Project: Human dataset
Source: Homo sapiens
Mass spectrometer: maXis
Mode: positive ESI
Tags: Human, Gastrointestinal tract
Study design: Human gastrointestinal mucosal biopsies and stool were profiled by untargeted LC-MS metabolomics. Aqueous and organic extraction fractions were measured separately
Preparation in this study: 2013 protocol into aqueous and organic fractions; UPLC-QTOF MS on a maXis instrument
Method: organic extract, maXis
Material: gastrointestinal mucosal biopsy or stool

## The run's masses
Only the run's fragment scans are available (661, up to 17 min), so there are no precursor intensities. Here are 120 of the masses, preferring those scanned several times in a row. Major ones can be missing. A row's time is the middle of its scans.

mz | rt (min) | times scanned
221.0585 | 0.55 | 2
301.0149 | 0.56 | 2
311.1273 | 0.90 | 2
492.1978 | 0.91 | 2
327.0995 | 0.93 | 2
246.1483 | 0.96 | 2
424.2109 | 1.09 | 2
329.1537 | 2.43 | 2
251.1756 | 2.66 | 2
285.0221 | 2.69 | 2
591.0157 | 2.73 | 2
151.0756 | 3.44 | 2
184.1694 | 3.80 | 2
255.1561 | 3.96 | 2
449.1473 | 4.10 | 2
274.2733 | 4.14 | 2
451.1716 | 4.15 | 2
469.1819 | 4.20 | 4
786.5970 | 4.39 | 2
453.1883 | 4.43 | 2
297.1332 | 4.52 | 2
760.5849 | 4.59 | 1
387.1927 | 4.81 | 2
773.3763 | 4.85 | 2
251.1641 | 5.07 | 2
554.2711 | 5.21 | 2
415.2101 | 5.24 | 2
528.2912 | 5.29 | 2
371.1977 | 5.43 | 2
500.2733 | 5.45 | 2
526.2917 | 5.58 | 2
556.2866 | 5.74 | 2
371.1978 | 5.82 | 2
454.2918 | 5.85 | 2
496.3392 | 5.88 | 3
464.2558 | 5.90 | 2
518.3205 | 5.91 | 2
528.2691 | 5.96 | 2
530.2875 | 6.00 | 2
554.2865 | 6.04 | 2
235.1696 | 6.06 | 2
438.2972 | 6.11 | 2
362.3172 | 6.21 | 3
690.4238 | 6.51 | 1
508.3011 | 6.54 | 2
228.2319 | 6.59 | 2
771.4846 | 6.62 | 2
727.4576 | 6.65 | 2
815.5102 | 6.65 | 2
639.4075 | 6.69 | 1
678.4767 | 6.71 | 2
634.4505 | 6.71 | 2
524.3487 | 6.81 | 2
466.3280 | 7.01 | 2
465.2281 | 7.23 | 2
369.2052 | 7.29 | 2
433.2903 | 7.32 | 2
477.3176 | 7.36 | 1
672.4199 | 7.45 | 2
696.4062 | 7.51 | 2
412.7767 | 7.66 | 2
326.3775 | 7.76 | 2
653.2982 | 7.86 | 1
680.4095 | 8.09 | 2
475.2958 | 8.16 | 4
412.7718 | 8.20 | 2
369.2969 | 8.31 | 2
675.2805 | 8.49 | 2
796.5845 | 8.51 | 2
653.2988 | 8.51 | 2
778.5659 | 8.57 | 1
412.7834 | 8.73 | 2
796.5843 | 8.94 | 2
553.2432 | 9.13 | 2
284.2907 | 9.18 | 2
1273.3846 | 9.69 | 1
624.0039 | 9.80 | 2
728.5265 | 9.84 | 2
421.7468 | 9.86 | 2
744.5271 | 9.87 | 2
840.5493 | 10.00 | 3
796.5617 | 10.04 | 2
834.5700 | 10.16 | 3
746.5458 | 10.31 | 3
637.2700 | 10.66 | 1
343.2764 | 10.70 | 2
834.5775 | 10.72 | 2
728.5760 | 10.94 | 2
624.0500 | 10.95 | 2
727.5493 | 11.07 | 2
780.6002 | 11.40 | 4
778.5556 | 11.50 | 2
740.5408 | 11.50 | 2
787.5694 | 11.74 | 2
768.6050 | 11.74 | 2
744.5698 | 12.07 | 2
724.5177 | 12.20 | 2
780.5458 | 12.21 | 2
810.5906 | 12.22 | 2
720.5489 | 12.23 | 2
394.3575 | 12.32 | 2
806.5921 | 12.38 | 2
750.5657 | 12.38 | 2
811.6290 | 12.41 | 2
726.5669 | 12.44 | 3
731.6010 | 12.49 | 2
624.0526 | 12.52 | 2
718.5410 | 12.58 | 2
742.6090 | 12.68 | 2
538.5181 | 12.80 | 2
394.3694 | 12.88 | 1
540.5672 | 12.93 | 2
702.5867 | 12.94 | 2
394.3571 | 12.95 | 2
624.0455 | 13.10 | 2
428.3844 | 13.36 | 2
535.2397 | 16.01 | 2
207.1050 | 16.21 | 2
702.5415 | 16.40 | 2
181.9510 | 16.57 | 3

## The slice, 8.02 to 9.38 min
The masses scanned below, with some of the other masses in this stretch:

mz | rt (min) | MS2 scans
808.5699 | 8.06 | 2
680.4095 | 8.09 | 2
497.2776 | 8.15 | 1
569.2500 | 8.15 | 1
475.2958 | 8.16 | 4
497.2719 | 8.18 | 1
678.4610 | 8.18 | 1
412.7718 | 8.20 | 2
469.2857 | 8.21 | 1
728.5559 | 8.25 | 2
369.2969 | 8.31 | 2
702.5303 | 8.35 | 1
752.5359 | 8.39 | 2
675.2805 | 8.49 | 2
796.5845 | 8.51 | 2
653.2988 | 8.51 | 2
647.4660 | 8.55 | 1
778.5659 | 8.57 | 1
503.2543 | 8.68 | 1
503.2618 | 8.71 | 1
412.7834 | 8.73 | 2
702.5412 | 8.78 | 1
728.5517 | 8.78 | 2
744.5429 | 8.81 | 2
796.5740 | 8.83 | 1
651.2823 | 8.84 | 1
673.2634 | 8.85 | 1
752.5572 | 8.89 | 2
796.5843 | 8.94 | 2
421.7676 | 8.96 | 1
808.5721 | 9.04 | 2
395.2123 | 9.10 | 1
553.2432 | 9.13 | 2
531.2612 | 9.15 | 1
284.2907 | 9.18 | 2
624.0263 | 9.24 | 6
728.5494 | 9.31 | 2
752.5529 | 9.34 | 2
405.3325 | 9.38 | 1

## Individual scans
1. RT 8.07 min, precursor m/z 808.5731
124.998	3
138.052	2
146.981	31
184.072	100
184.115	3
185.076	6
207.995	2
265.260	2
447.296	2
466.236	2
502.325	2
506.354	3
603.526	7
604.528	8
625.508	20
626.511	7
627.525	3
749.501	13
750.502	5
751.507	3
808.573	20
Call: Ion formula probably C42H83NO11P+. This scan alone may not settle the call. Estimated probability 0.61.
Peaks: 604.528 C38H70NO4+; 808.573 precursor
Chance of each structure for C42H82NO11P [M+H]+: CCCCCCCCCCCCCCCC(=O)OCC(COP(=O)([O-])OCC[N+](C)(C)C)OC(=O)CCCCCCCC1OOC(CCCCCCCC)O1 0.35; not listed 0.65

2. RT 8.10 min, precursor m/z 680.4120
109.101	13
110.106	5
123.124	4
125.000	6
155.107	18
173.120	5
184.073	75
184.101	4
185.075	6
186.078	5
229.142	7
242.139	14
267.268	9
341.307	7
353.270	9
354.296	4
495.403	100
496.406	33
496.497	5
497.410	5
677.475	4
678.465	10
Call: Tentatively the lipid PS 27:1;O (C33H62NO11P, [M+H]+). Estimated probability 0.64.
Peaks: 109.101 C8H13+; 125.000 C2H6O4P+; 155.107 C9H15O2+; 229.142 C12H21O4+; 242.139 C12H20NO4+; 267.268 C18H35O+; 495.403 C30H55O5+ (loss of C3H8NO6P)

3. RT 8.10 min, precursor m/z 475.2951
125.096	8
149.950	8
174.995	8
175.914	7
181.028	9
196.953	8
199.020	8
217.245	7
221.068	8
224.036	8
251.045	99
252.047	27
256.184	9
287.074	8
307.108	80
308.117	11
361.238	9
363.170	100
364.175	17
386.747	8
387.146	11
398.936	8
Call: C28H44O4P+; most likely C28H43O4P as [M+H]+. No structure assigned. Estimated probability 0.76. Class: Organic phosphoric acids and derivatives.
Peaks: 125.096 C8H13O+; 251.045 C12H12O4P+; 307.108 C16H20O4P+ (loss of C12H24); 363.170 C20H28O4P+ (loss of C8H16)
Chance of each structure for C28H43O4P [M+H]+: bis(4-tert-butylphenyl) 2-ethylhexyl phosphate, CCCCC(CC)COP(=O)(Oc1ccc(C(C)(C)C)cc1)Oc1ccc(C(C)(C)C)cc1 0.22; CC(C)(C)CC(C)(C)c1ccc(OP(=O)(O)Oc2ccc(C(C)(C)CC(C)(C)C)cc2)cc1 0.21; not listed 0.57

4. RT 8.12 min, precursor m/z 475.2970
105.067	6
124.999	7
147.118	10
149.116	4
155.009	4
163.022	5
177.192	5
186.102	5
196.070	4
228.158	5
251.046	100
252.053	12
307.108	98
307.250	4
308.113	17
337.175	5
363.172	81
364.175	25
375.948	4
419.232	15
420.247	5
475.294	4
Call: C28H44O4P+; most likely C28H43O4P as [M+H]+. No structure assigned. Estimated probability 0.86.
Peaks: 124.999 C2H6O4P+; 307.108 C16H20O4P+ (loss of C12H24); 363.172 C20H28O4P+ (loss of C8H16); 419.232 C24H36O4P+ (loss of C4H8); 475.294 precursor
Chance of each structure for C28H43O4P [M+H]+: bis(2,4-ditert-butylphenyl) hydrogen phosphate, CC(C)(C)c1ccc(OP(=O)(O)Oc2ccc(C(C)(C)C)cc2C(C)(C)C)c(C(C)(C)C)c1 0.52; not listed 0.48

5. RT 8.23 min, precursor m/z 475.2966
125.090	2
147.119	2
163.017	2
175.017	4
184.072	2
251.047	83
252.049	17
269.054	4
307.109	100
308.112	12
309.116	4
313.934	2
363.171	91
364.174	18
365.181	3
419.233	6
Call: C28H44O4P+; most likely C28H43O4P as [M+H]+. No structure assigned. Estimated probability 0.88.
Peaks: 307.109 C16H20O4P+ (loss of C12H24); 363.171 C20H28O4P+ (loss of C8H16); 419.233 C24H36O4P+ (loss of C4H8)

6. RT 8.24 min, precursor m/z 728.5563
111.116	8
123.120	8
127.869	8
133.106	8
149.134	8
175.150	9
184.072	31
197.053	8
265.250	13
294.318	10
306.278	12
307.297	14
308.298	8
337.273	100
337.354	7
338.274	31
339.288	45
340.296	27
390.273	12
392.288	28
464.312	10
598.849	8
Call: Ion formula C41H79NO7P+; adduct and structure open. This scan alone may not settle the call. Estimated probability 0.96.
Peaks: 111.116 C8H15+; 265.250 C18H33O+; 306.278 C20H36NO+; 307.297 C21H39O+; 337.273 C21H37O3+; 339.288 C21H39O3+; 390.273 C20H41NO4P+; 392.288 C20H43NO4P+; 464.312 C23H47NO6P+

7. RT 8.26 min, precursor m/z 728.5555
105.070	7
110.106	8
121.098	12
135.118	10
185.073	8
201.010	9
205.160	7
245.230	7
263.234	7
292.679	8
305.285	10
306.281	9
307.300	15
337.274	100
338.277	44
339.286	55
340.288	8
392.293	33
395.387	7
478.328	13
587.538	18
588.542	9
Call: Ion formula C41H79NO7P+; adduct and structure open. Estimated probability 0.98.
Peaks: 105.070 C8H9+; 135.118 C10H15+; 305.285 C21H37O+; 307.300 C21H39O+; 337.274 C21H37O3+; 339.286 C21H39O3+; 395.387 C26H51O2+; 478.328 C24H49NO6P+; 587.538 C39H71O3+ (loss of C2H8NO4P)

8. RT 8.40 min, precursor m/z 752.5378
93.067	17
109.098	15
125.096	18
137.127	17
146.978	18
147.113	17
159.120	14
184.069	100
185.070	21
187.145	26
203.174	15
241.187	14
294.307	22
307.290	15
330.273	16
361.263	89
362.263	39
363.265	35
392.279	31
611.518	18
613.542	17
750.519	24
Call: Mass differences fit C2H8NO4P to 611.518.

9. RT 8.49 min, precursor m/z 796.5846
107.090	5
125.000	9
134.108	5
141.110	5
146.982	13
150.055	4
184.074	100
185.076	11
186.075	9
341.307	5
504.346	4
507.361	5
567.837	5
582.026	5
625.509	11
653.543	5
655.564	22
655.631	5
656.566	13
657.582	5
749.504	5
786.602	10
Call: Ion formula C45H83NO8P+; adduct and structure open. Estimated probability 0.99.
Peaks: 125.000 C2H6O4P+; 150.055 C8H8NO2+; 186.075 C8H12NO4+; 504.346 C26H51NO6P+; 507.361 C30H52O4P+; 655.564 C43H75O4+ (loss of C2H8NO4P); 657.582 C43H77O4+ (loss of C2H6NO4P)

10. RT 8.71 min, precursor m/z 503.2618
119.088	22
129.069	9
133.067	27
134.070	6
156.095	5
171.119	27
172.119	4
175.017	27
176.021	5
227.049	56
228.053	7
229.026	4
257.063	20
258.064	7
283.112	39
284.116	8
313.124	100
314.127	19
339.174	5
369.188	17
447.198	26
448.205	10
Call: Mass differences fit C4H8 to 447.198. Fragments with one fitting formula: 129.069 C10H9+.

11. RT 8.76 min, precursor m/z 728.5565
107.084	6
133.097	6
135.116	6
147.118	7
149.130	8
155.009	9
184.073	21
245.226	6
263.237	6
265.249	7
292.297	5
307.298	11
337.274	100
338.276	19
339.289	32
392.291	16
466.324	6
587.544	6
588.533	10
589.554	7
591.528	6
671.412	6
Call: Ion formula C41H79NO7P+; adduct and structure open. Estimated probability 0.99. Class: Glycerophospholipids.
Peaks: 107.084 C8H11+; 135.116 C10H15+; 155.009 C3H8O5P+; 245.226 C18H29+; 263.237 C18H31O+; 292.297 C20H38N+; 307.298 C21H39O+; 337.274 C21H37O3+; 339.289 C21H39O3+; 466.324 C23H49NO6P+; 588.533 C38H70NO3+ (loss of C3H9O4P); 589.554 C39H73O3+ (loss of C2H6NO4P)

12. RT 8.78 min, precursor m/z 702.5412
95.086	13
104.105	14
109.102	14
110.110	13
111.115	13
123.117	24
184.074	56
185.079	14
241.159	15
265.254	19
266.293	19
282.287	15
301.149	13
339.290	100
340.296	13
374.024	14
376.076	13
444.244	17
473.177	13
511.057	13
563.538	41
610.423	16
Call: Ion formula probably C39H77NO7P+. Estimated probability 0.76.
Peaks: 95.086 C7H11+; 104.105 C5H14NO+; 109.102 C8H13+; 111.115 C8H15+; 123.117 C9H15+; 241.159 C17H21O+; 265.254 C18H33O+; 339.290 C21H39O3+; 563.538 C37H71O3+ (loss of C2H6NO4P)

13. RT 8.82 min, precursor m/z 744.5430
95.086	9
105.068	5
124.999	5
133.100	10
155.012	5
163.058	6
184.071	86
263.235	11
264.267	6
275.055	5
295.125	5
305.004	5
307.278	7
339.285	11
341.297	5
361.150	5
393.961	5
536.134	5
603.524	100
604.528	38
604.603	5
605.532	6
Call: Mass differences fit C2H8NO4P to 603.524. Fragments with one fitting formula: 95.086 C7H11+.

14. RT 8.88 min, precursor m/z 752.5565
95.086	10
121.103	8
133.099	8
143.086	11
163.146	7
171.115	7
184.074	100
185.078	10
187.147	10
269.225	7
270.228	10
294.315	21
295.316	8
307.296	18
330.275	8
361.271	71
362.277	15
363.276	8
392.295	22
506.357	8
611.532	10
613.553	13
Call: Ion formula C43H79NO7P+; adduct and structure open. Estimated probability 0.98. Class: Glycerophospholipids.
Peaks: 95.086 C7H11+; 143.086 C11H11+; 171.115 C13H15+; 187.147 C14H19+; 269.225 C20H29+; 294.315 C20H40N+; 361.271 C23H37O3+; 392.295 C27H38NO+; 506.357 C26H53NO6P+; 613.553 C41H73O3+ (loss of C2H6NO4P)

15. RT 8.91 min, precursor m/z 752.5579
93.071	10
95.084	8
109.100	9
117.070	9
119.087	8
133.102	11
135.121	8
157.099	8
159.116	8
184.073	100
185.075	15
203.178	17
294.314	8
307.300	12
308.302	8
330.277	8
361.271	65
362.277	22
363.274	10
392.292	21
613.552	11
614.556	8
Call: Ion formula C43H79NO7P+; adduct and structure open. Estimated probability 0.99.
Peaks: 93.071 C7H9+; 109.100 C8H13+; 117.070 C9H9+; 133.102 C10H13+; 157.099 C12H13+; 159.116 C12H15+; 203.178 C15H23+; 294.314 C20H40N+; 307.300 C21H39O+; 330.277 C22H36NO+; 361.271 C23H37O3+; 613.552 C41H73O3+ (loss of C2H6NO4P)

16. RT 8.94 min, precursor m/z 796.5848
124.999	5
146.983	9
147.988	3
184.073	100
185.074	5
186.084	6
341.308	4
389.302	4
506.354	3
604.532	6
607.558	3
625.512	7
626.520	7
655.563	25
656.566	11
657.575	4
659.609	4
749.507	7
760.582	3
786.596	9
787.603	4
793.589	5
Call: Ion formula C45H83NO8P+; adduct and structure open. Estimated probability 0.99.
Peaks: 124.999 C2H6O4P+; 146.983 C4H4O4P+; 655.563 C43H75O4+ (loss of C2H8NO4P)

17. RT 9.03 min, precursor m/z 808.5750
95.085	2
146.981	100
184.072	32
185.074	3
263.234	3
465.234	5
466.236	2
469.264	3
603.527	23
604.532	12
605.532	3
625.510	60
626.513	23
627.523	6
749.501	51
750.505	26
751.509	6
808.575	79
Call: Ion formula probably C44H84NNaO8P+. This scan alone may not settle the call. Estimated probability 0.68.
Peaks: 146.981 C2H5NaO4P+; 465.234 C23H39NaO6P+; 604.532 C38H70NO4+; 749.501 C41H75NaO8P+ (loss of C3H9N); 750.505 C40H74NNaO8P+ (loss of C4H10); 808.575 precursor

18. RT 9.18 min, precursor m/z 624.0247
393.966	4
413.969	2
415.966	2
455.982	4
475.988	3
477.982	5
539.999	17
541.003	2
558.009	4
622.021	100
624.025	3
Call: Reads as inorganic or metal-containing ion. Estimated probability 0.80.

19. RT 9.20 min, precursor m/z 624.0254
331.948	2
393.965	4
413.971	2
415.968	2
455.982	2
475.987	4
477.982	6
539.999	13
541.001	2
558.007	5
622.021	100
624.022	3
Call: Reads as inorganic or metal-containing ion. Estimated probability 0.80.

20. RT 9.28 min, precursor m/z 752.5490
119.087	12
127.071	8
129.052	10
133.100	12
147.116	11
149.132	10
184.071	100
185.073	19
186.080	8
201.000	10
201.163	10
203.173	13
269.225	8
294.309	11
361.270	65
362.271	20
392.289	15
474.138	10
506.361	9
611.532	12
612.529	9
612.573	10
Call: Mass differences fit C2H8NO4P to 611.532. Fragments with one fitting formula: 149.132 C11H17+, 147.116 C11H15+.

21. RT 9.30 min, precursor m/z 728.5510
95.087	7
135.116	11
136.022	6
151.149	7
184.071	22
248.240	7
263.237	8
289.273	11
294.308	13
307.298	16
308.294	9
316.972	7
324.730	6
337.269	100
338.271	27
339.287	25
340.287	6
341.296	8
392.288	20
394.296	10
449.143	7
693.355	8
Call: Ion formula probably C41H79NO7P+.

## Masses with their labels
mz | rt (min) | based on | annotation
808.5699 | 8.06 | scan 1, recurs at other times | tentatively C42H83NO11P+ (perhaps background, or a peak's tail)
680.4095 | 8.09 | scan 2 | tentatively PS 27:1;O, C33H62NO11P [M+H]+
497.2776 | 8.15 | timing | probably [M+Na]+ of the molecule that gives 475.2958 (C28H43O4P)
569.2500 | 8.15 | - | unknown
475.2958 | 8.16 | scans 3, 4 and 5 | probably C28H43O4P [M+H]+
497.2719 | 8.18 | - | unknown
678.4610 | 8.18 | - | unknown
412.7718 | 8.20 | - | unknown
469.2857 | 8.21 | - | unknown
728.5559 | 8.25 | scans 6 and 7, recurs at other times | probably C41H79NO7P+ (perhaps background, or a peak's tail)
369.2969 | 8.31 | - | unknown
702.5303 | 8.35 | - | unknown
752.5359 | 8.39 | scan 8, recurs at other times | unknown (perhaps background, or a peak's tail)
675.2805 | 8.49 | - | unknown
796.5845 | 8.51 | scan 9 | C45H83NO8P+
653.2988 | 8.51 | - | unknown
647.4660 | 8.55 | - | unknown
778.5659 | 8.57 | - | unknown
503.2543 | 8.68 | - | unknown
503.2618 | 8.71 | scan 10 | unknown
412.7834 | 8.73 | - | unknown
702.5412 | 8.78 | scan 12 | tentatively C39H77NO7P+
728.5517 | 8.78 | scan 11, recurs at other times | C41H79NO7P+ (perhaps background, or a peak's tail)
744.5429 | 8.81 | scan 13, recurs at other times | unknown (perhaps background, or a peak's tail)
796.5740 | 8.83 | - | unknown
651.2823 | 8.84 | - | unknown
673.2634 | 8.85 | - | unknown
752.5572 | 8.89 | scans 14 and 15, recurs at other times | C43H79NO7P+ (perhaps background, or a peak's tail)
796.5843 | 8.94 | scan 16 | C45H83NO8P+
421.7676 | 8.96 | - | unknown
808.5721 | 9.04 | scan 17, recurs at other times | tentatively C44H84NNaO8P+ (perhaps background, or a peak's tail)
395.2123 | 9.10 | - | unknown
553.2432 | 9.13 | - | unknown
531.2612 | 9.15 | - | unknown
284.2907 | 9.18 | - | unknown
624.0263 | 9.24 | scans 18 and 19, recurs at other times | probably an inorganic or metal-containing ion (perhaps background, or a peak's tail)
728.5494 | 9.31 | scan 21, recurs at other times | tentatively C41H79NO7P+ (perhaps background, or a peak's tail)
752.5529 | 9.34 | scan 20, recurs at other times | unknown (perhaps background, or a peak's tail)
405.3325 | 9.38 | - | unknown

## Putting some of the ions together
- At 8.16 min, 2 masses probably come from one molecule, C28H43O4P: 475.2958 [M+H]+ and 497.2776 [M+Na]+.